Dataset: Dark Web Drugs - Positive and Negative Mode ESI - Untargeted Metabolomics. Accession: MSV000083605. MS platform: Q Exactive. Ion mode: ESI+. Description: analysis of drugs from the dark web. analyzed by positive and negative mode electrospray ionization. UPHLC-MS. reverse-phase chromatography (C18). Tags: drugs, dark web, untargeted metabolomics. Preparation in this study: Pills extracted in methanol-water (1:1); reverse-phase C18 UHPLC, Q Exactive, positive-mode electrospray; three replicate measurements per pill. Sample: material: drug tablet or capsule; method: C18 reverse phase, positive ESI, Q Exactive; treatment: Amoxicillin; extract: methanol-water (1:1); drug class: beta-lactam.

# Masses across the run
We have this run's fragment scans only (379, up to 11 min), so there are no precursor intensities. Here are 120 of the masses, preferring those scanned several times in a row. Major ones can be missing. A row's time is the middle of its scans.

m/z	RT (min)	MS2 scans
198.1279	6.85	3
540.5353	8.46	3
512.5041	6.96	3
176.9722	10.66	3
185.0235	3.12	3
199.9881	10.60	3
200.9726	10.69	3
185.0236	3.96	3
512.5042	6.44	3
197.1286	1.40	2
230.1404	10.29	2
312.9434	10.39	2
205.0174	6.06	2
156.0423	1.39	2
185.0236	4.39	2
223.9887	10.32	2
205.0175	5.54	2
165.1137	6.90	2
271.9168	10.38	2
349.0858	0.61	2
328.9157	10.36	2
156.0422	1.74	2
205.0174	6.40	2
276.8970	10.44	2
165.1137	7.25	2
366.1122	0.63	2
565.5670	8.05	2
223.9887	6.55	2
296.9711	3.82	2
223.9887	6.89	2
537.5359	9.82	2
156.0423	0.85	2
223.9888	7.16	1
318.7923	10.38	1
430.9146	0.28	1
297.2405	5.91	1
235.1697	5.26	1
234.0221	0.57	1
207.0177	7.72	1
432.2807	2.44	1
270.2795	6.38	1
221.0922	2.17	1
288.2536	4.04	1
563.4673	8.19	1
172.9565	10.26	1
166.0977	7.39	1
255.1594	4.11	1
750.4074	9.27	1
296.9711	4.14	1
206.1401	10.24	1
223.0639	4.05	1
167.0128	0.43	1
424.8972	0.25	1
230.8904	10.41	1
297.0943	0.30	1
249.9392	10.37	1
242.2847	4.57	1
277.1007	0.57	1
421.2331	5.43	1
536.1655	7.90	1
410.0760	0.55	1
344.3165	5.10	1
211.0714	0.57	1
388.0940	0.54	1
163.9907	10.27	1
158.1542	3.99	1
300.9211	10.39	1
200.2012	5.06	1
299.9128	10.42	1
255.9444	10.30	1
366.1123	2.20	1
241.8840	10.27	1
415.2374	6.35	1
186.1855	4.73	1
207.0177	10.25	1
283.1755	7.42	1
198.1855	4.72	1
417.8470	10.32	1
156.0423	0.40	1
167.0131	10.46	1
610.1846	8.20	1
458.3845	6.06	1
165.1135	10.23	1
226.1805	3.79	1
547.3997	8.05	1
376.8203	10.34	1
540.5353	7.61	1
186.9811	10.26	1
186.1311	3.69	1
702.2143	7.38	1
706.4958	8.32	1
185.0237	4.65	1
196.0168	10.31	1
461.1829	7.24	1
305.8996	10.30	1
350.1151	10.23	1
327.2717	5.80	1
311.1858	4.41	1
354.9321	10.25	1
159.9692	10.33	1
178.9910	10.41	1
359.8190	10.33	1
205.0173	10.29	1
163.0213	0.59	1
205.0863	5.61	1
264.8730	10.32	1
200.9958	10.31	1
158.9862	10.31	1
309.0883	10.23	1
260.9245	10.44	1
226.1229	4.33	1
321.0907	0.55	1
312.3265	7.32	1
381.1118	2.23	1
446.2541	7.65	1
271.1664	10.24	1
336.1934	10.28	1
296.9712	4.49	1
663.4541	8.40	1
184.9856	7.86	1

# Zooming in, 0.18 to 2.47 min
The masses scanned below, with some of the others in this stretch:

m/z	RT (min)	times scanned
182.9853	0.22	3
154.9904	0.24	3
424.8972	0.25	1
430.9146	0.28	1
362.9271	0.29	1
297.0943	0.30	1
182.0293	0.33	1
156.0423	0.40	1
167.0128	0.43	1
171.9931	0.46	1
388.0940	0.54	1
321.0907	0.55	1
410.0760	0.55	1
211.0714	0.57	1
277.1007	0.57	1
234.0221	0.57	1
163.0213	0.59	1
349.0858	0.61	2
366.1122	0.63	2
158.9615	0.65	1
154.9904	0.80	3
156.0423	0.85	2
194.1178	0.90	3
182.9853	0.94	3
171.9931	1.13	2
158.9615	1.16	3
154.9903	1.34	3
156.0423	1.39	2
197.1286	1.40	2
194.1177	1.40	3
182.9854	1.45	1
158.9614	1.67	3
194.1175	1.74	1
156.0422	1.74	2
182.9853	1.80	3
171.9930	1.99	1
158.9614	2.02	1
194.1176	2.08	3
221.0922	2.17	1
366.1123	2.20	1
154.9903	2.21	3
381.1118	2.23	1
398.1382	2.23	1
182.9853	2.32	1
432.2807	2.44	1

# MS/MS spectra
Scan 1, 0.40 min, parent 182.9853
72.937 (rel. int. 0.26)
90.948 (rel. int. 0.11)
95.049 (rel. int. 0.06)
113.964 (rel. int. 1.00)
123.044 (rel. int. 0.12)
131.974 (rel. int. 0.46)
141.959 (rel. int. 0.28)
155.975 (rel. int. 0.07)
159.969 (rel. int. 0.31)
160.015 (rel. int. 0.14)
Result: Likely inorganic or metal-containing ion.

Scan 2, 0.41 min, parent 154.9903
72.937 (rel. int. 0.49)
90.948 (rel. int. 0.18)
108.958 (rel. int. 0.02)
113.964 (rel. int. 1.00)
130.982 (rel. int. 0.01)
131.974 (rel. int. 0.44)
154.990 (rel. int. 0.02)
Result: Likely inorganic or metal-containing ion.

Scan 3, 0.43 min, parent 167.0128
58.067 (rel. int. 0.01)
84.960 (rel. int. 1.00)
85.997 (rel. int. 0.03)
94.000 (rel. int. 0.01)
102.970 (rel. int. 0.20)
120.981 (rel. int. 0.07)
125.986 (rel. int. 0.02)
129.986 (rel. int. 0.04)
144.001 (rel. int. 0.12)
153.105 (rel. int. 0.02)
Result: Likely inorganic or metal-containing ion.

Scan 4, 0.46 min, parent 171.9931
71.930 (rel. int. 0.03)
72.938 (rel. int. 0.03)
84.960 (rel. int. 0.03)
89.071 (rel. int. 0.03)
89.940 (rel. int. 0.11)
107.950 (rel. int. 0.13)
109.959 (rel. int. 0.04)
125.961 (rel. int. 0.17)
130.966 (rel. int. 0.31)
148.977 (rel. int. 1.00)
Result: Likely inorganic or metal-containing ion.

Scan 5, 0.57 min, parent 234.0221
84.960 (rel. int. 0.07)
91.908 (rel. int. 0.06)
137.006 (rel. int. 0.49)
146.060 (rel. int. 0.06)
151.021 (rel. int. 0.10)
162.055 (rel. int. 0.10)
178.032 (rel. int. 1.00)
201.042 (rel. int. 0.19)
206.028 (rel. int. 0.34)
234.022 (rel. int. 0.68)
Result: Ion C11H8NO3S+, likely [M+H]+ of C11H7NO3S; structure open.
Peak formulas, by exact mass: 234.022 = precursor | 201.042 = C11H7NO3+• | 178.032 = C9H8NOS+ loss of C2O2 | 162.055 = C9H8NO2+ loss of C2OS | 151.021 = C8H7OS+ loss of C3HNO2 | 146.060 = C9H8NO+ loss of C2O2S | 137.006 = C7H5OS+ loss of C4H3NO2
Candidates for C11H7NO3S [M+H]+, with the chance of each: 12% 3-amino-7-hydroxythieno[3,4-c]chromen-4-one, Nc1scc2c1c(=O)oc1cc(O)ccc12 | 88% not listed

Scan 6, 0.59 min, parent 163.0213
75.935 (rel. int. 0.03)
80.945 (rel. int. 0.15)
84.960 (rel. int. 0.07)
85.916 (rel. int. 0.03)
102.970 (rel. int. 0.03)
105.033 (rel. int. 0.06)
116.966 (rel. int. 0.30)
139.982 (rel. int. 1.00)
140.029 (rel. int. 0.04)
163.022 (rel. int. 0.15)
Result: Likely inorganic or metal-containing ion.

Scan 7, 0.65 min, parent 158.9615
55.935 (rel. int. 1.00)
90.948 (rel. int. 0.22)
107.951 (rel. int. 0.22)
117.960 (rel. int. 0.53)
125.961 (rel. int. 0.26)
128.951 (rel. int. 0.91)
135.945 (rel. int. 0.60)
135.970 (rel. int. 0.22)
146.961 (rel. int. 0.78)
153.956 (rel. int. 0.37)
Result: Likely salt cluster ion.

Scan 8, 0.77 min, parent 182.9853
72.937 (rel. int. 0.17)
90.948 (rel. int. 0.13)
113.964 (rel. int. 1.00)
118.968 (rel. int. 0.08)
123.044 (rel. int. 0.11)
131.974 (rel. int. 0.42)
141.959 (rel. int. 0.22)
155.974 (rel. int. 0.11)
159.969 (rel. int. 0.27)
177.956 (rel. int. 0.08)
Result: Likely inorganic or metal-containing ion.

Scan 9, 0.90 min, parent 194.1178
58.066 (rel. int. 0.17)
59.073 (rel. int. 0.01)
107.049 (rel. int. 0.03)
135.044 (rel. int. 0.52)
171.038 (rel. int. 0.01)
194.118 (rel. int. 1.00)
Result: [M]+ of C11H16NO2; best candidate, uncertain: (4-carboxyphenyl)methyl-trimethylazanium, C[N+](C)(C)Cc1ccc(C(=O)O)cc1.
Peak formulas, by exact mass: 194.118 = precursor | 135.044 = C8H7O2+ loss of C3H9N | 107.049 = C7H7O+ loss of C4H9NO | 58.066 = C3H8N+
Candidates for C11H16NO2 [M]+, with the chance of each: 58% (4-carboxyphenyl)methyl-trimethylazanium, C[N+](C)(C)Cc1ccc(C(=O)O)cc1 | 6% (3-carboxyphenyl)methyl-trimethylazanium, C[N+](C)(C)Cc1cccc(C(=O)O)c1 | 36% not listed

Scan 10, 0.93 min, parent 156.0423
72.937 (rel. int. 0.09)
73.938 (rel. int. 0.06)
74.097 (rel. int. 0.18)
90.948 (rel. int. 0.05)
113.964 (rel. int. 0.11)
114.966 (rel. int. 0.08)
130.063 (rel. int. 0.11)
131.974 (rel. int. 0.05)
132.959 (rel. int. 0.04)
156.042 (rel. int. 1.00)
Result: No confident match or formula.

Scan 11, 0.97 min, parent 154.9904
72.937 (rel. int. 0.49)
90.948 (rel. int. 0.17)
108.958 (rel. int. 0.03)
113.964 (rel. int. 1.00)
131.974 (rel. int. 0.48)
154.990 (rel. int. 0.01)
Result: Likely inorganic or metal-containing ion.

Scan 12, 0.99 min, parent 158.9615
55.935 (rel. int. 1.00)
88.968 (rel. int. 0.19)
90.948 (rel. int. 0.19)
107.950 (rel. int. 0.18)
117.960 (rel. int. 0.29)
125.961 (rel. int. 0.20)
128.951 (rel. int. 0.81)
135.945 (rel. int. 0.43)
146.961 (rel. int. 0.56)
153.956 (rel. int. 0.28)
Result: Likely salt cluster ion.

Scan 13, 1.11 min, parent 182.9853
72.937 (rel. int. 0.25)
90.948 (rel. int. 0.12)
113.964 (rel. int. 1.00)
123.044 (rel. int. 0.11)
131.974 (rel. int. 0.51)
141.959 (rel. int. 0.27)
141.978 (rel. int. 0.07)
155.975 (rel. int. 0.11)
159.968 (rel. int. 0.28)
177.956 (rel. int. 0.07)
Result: Likely inorganic or metal-containing ion.

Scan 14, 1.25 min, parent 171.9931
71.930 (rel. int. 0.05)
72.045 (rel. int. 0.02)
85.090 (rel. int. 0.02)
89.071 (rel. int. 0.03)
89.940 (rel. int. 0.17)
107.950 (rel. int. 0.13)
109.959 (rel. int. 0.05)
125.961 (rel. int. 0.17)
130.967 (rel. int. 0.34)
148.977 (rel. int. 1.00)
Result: Likely inorganic or metal-containing ion.

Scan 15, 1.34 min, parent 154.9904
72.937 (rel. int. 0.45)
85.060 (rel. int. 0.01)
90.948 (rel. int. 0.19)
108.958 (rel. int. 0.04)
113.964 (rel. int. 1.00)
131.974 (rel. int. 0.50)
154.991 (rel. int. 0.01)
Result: Likely inorganic or metal-containing ion.

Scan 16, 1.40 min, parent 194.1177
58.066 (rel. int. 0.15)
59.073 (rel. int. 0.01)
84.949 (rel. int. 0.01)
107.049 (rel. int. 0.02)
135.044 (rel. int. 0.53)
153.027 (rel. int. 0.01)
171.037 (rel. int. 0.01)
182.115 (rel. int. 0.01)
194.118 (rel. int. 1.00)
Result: [M]+ of C11H16NO2; best candidate, uncertain: (4-carboxyphenyl)methyl-trimethylazanium, C[N+](C)(C)Cc1ccc(C(=O)O)cc1.
Peak formulas, by exact mass: 194.118 = precursor | 135.044 = C8H7O2+ loss of C3H9N | 58.066 = C3H8N+
Candidates for C11H16NO2 [M]+, with the chance of each: 58% (4-carboxyphenyl)methyl-trimethylazanium, C[N+](C)(C)Cc1ccc(C(=O)O)cc1 | 6% (3-carboxyphenyl)methyl-trimethylazanium, C[N+](C)(C)Cc1cccc(C(=O)O)c1 | 36% not listed

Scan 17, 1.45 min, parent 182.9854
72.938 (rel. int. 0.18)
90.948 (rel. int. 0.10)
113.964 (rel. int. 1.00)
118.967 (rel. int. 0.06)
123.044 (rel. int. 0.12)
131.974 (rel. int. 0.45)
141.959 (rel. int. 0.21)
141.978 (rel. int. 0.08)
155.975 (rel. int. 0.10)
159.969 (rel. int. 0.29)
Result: Likely inorganic or metal-containing ion.

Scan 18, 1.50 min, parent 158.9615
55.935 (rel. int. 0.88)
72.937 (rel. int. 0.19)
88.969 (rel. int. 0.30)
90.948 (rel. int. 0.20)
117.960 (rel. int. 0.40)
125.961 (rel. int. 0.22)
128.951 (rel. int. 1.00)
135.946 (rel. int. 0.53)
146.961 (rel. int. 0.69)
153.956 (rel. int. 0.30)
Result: Likely salt cluster ion.

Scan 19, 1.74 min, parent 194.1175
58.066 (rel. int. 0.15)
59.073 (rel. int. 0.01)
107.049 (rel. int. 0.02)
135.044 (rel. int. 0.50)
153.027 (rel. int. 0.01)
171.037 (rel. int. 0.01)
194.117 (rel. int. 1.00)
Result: [M]+ of C11H16NO2; best candidate, uncertain: (4-carboxyphenyl)methyl-trimethylazanium, C[N+](C)(C)Cc1ccc(C(=O)O)cc1.
Peak formulas, by exact mass: 194.117 = precursor | 135.044 = C8H7O2+ loss of C3H9N | 107.049 = C7H7O+ loss of C4H9NO | 58.066 = C3H8N+
Candidates for C11H16NO2 [M]+, with the chance of each: 58% (4-carboxyphenyl)methyl-trimethylazanium, C[N+](C)(C)Cc1ccc(C(=O)O)cc1 | 6% (3-carboxyphenyl)methyl-trimethylazanium, C[N+](C)(C)Cc1cccc(C(=O)O)c1 | 36% not listed

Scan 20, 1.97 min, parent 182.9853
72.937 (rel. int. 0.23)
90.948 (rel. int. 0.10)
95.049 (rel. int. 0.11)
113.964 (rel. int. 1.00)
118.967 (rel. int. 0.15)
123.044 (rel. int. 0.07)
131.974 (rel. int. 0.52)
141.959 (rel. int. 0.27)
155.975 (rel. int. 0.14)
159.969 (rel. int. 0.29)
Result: Likely inorganic or metal-containing ion.

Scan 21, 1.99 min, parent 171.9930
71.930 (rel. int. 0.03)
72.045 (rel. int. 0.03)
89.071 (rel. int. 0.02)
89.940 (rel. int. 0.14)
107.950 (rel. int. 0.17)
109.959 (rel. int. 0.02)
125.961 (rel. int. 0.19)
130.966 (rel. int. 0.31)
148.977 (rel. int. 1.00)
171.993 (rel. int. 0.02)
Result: Likely inorganic or metal-containing ion.

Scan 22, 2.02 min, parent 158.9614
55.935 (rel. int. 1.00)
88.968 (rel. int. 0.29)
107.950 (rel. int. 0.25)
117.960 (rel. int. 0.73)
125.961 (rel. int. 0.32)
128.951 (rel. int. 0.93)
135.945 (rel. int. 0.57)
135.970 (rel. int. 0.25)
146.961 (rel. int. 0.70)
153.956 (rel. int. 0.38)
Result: Likely salt cluster ion.

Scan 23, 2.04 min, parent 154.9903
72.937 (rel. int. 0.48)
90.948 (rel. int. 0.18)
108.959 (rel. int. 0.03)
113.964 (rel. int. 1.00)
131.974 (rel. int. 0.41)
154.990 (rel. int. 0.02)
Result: Likely inorganic or metal-containing ion.

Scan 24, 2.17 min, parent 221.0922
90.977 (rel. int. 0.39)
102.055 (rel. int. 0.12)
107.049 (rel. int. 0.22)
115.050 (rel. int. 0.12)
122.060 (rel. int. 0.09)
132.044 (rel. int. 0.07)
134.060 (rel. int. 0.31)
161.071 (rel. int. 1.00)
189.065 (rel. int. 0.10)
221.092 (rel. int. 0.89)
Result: Ion C11H13N2O3+, likely [M+H]+ of C11H12N2O3; structure open.
Peak formulas, by exact mass: 221.092 = precursor | 189.065 = C10H9N2O2+ loss of CH4O | 161.071 = C9H9N2O+ loss of C2H4O2 | 134.060 = C8H8NO+ loss of C3H5NO2 | 132.044 = C8H6NO+ loss of C3H7NO2 | 122.060 = C7H8NO+ loss of C4H5NO2 | 115.050 = C4H7N2O2+ | 107.049 = C7H7O+ | 102.055 = C4H8NO2+

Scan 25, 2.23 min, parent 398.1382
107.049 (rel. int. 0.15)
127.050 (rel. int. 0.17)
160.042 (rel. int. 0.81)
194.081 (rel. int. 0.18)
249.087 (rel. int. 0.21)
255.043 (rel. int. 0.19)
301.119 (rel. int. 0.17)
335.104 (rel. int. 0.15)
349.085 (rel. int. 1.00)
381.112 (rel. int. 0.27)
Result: Composition C17H24N3O6S+; not identified further.
Peak formulas, by exact mass: 381.112 = C17H21N2O6S+ loss of NH3 | 349.085 = C16H17N2O5S+ | 335.104 = C16H19N2O4S+ loss of CH5NO2 | 301.119 = C16H17N2O4+ | 255.043 = C10H11N2O4S+ | 249.087 = C12H13N2O4+ | 194.081 = C10H12NO3+ | 160.042 = C6H10NO2S+ | 127.050 = C5H7N2O2+ | 107.049 = C7H7O+

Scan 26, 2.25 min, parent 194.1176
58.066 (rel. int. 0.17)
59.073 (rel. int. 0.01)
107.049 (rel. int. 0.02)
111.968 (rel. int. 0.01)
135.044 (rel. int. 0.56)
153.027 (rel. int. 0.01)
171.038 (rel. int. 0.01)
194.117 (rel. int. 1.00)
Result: [M]+ of C11H16NO2; best candidate, uncertain: (4-carboxyphenyl)methyl-trimethylazanium, C[N+](C)(C)Cc1ccc(C(=O)O)cc1.
Peak formulas, by exact mass: 194.117 = precursor | 135.044 = C8H7O2+ loss of C3H9N | 58.066 = C3H8N+
Candidates for C11H16NO2 [M]+, with the chance of each: 58% (4-carboxyphenyl)methyl-trimethylazanium, C[N+](C)(C)Cc1ccc(C(=O)O)cc1 | 6% (3-carboxyphenyl)methyl-trimethylazanium, C[N+](C)(C)Cc1cccc(C(=O)O)c1 | 36% not listed

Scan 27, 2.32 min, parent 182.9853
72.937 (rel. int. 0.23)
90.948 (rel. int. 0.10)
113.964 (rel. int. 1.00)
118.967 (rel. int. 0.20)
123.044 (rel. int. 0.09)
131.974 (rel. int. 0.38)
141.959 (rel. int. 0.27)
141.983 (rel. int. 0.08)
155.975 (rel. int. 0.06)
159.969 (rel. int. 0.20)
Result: Likely inorganic or metal-containing ion.

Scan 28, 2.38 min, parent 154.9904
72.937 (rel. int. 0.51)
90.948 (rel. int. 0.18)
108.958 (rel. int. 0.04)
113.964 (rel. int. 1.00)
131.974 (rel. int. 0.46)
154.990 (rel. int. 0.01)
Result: Likely inorganic or metal-containing ion.

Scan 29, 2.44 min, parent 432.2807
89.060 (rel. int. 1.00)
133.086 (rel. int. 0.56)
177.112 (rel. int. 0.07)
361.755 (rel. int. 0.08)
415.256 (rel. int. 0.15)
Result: Likely Nonaethylene glycol, OCCOCCOCCOCCOCCOCCOCCOCCOCCO (C18H38O10, [M+NH4]+). Class: Organooxygen compounds.
Peak formulas, by exact mass: 177.112 = C8H17O4+ from *CCOCCOCCOCCO | 133.086 = C6H13O3+ from *CCOCCOCCO | 89.060 = C4H9O2+ from *CCOCCO
Candidates for C18H38O10 [M+NH4]+, with the chance of each: 87% Nonaethylene glycol, OCCOCCOCCOCCOCCOCCOCCOCCOCCO | 13% not listed

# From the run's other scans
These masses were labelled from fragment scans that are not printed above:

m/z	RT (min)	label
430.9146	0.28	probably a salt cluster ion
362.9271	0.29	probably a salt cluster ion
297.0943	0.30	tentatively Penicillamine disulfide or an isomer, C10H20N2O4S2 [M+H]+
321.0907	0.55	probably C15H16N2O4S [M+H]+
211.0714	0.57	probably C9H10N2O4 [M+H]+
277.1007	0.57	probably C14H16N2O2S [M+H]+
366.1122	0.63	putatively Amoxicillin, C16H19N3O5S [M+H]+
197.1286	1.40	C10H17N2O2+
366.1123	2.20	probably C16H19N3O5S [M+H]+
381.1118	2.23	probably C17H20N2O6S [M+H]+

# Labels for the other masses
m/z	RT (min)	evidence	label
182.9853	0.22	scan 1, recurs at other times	probably an inorganic or metal-containing ion (perhaps background, or a peak's tail)
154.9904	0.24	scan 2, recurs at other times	probably an inorganic or metal-containing ion (perhaps background, or a peak's tail)
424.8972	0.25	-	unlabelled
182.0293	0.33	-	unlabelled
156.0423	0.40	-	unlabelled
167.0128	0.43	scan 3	probably an inorganic or metal-containing ion
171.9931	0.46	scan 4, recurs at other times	probably an inorganic or metal-containing ion (perhaps background, or a peak's tail)
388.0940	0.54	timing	probably [M+Na]+ of the molecule that gives 366.1122 (putatively Amoxicillin)
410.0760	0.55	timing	probably [M+2Na-H]+ of the molecule that gives 366.1122 (putatively Amoxicillin)
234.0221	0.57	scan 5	probably C11H7NO3S [M+H]+
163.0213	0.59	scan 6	probably an inorganic or metal-containing ion
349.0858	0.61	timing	probably [M+H-NH3]+ of the molecule that gives 366.1122 (putatively Amoxicillin)
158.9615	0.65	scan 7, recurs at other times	probably a salt cluster ion (perhaps background, or a peak's tail)
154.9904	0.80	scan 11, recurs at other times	probably an inorganic or metal-containing ion (perhaps background, or a peak's tail)
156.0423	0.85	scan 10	unlabelled
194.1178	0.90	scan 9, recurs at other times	tentatively (4-carboxyphenyl)methyl-trimethylazanium, C11H16NO2 [M]+, usually a lab contaminant (perhaps background, or a peak's tail)
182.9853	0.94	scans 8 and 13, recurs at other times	probably an inorganic or metal-containing ion (perhaps background, or a peak's tail)
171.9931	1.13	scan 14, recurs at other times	probably an inorganic or metal-containing ion (perhaps background, or a peak's tail)
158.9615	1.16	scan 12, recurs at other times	probably a salt cluster ion (perhaps background, or a peak's tail)
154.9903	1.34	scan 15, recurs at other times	probably an inorganic or metal-containing ion (perhaps background, or a peak's tail)
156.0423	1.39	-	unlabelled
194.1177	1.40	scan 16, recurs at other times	tentatively (4-carboxyphenyl)methyl-trimethylazanium, C11H16NO2 [M]+, usually a lab contaminant (perhaps background, or a peak's tail)
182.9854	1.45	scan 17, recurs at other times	probably an inorganic or metal-containing ion (perhaps background, or a peak's tail)
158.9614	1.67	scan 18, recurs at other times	probably a salt cluster ion (perhaps background, or a peak's tail)
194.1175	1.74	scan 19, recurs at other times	tentatively (4-carboxyphenyl)methyl-trimethylazanium, C11H16NO2 [M]+, usually a lab contaminant (perhaps background, or a peak's tail)
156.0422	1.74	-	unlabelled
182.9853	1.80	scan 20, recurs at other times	probably an inorganic or metal-containing ion (perhaps background, or a peak's tail)
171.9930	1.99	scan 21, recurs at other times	probably an inorganic or metal-containing ion (perhaps background, or a peak's tail)
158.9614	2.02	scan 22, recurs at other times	probably a salt cluster ion (perhaps background, or a peak's tail)
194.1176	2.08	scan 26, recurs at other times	tentatively (4-carboxyphenyl)methyl-trimethylazanium, C11H16NO2 [M]+, usually a lab contaminant (perhaps background, or a peak's tail)
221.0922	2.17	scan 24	probably C11H12N2O3 [M+H]+
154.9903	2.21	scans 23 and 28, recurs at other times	probably an inorganic or metal-containing ion (perhaps background, or a peak's tail)
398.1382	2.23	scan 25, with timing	probably [M+NH4]+ of the molecule that gives 381.1118 (C17H20N2O6S)
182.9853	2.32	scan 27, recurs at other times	probably an inorganic or metal-containing ion (perhaps background, or a peak's tail)
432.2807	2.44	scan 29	likely Nonaethylene glycol, C18H38O10 [M+NH4]+, usually a lab contaminant

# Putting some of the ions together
- At 0.63 min, 4 masses probably come from one molecule, putatively Amoxicillin (C16H19N3O5S): 366.1122 [M+H]+, 388.0940 [M+Na]+, 410.0760 [M+2Na-H]+ and 349.0858 [M+H-NH3]+.
- At 2.23 min, 2 masses probably come from one molecule, C17H20N2O6S: 381.1118 [M+H]+ and 398.1382 [M+NH4]+.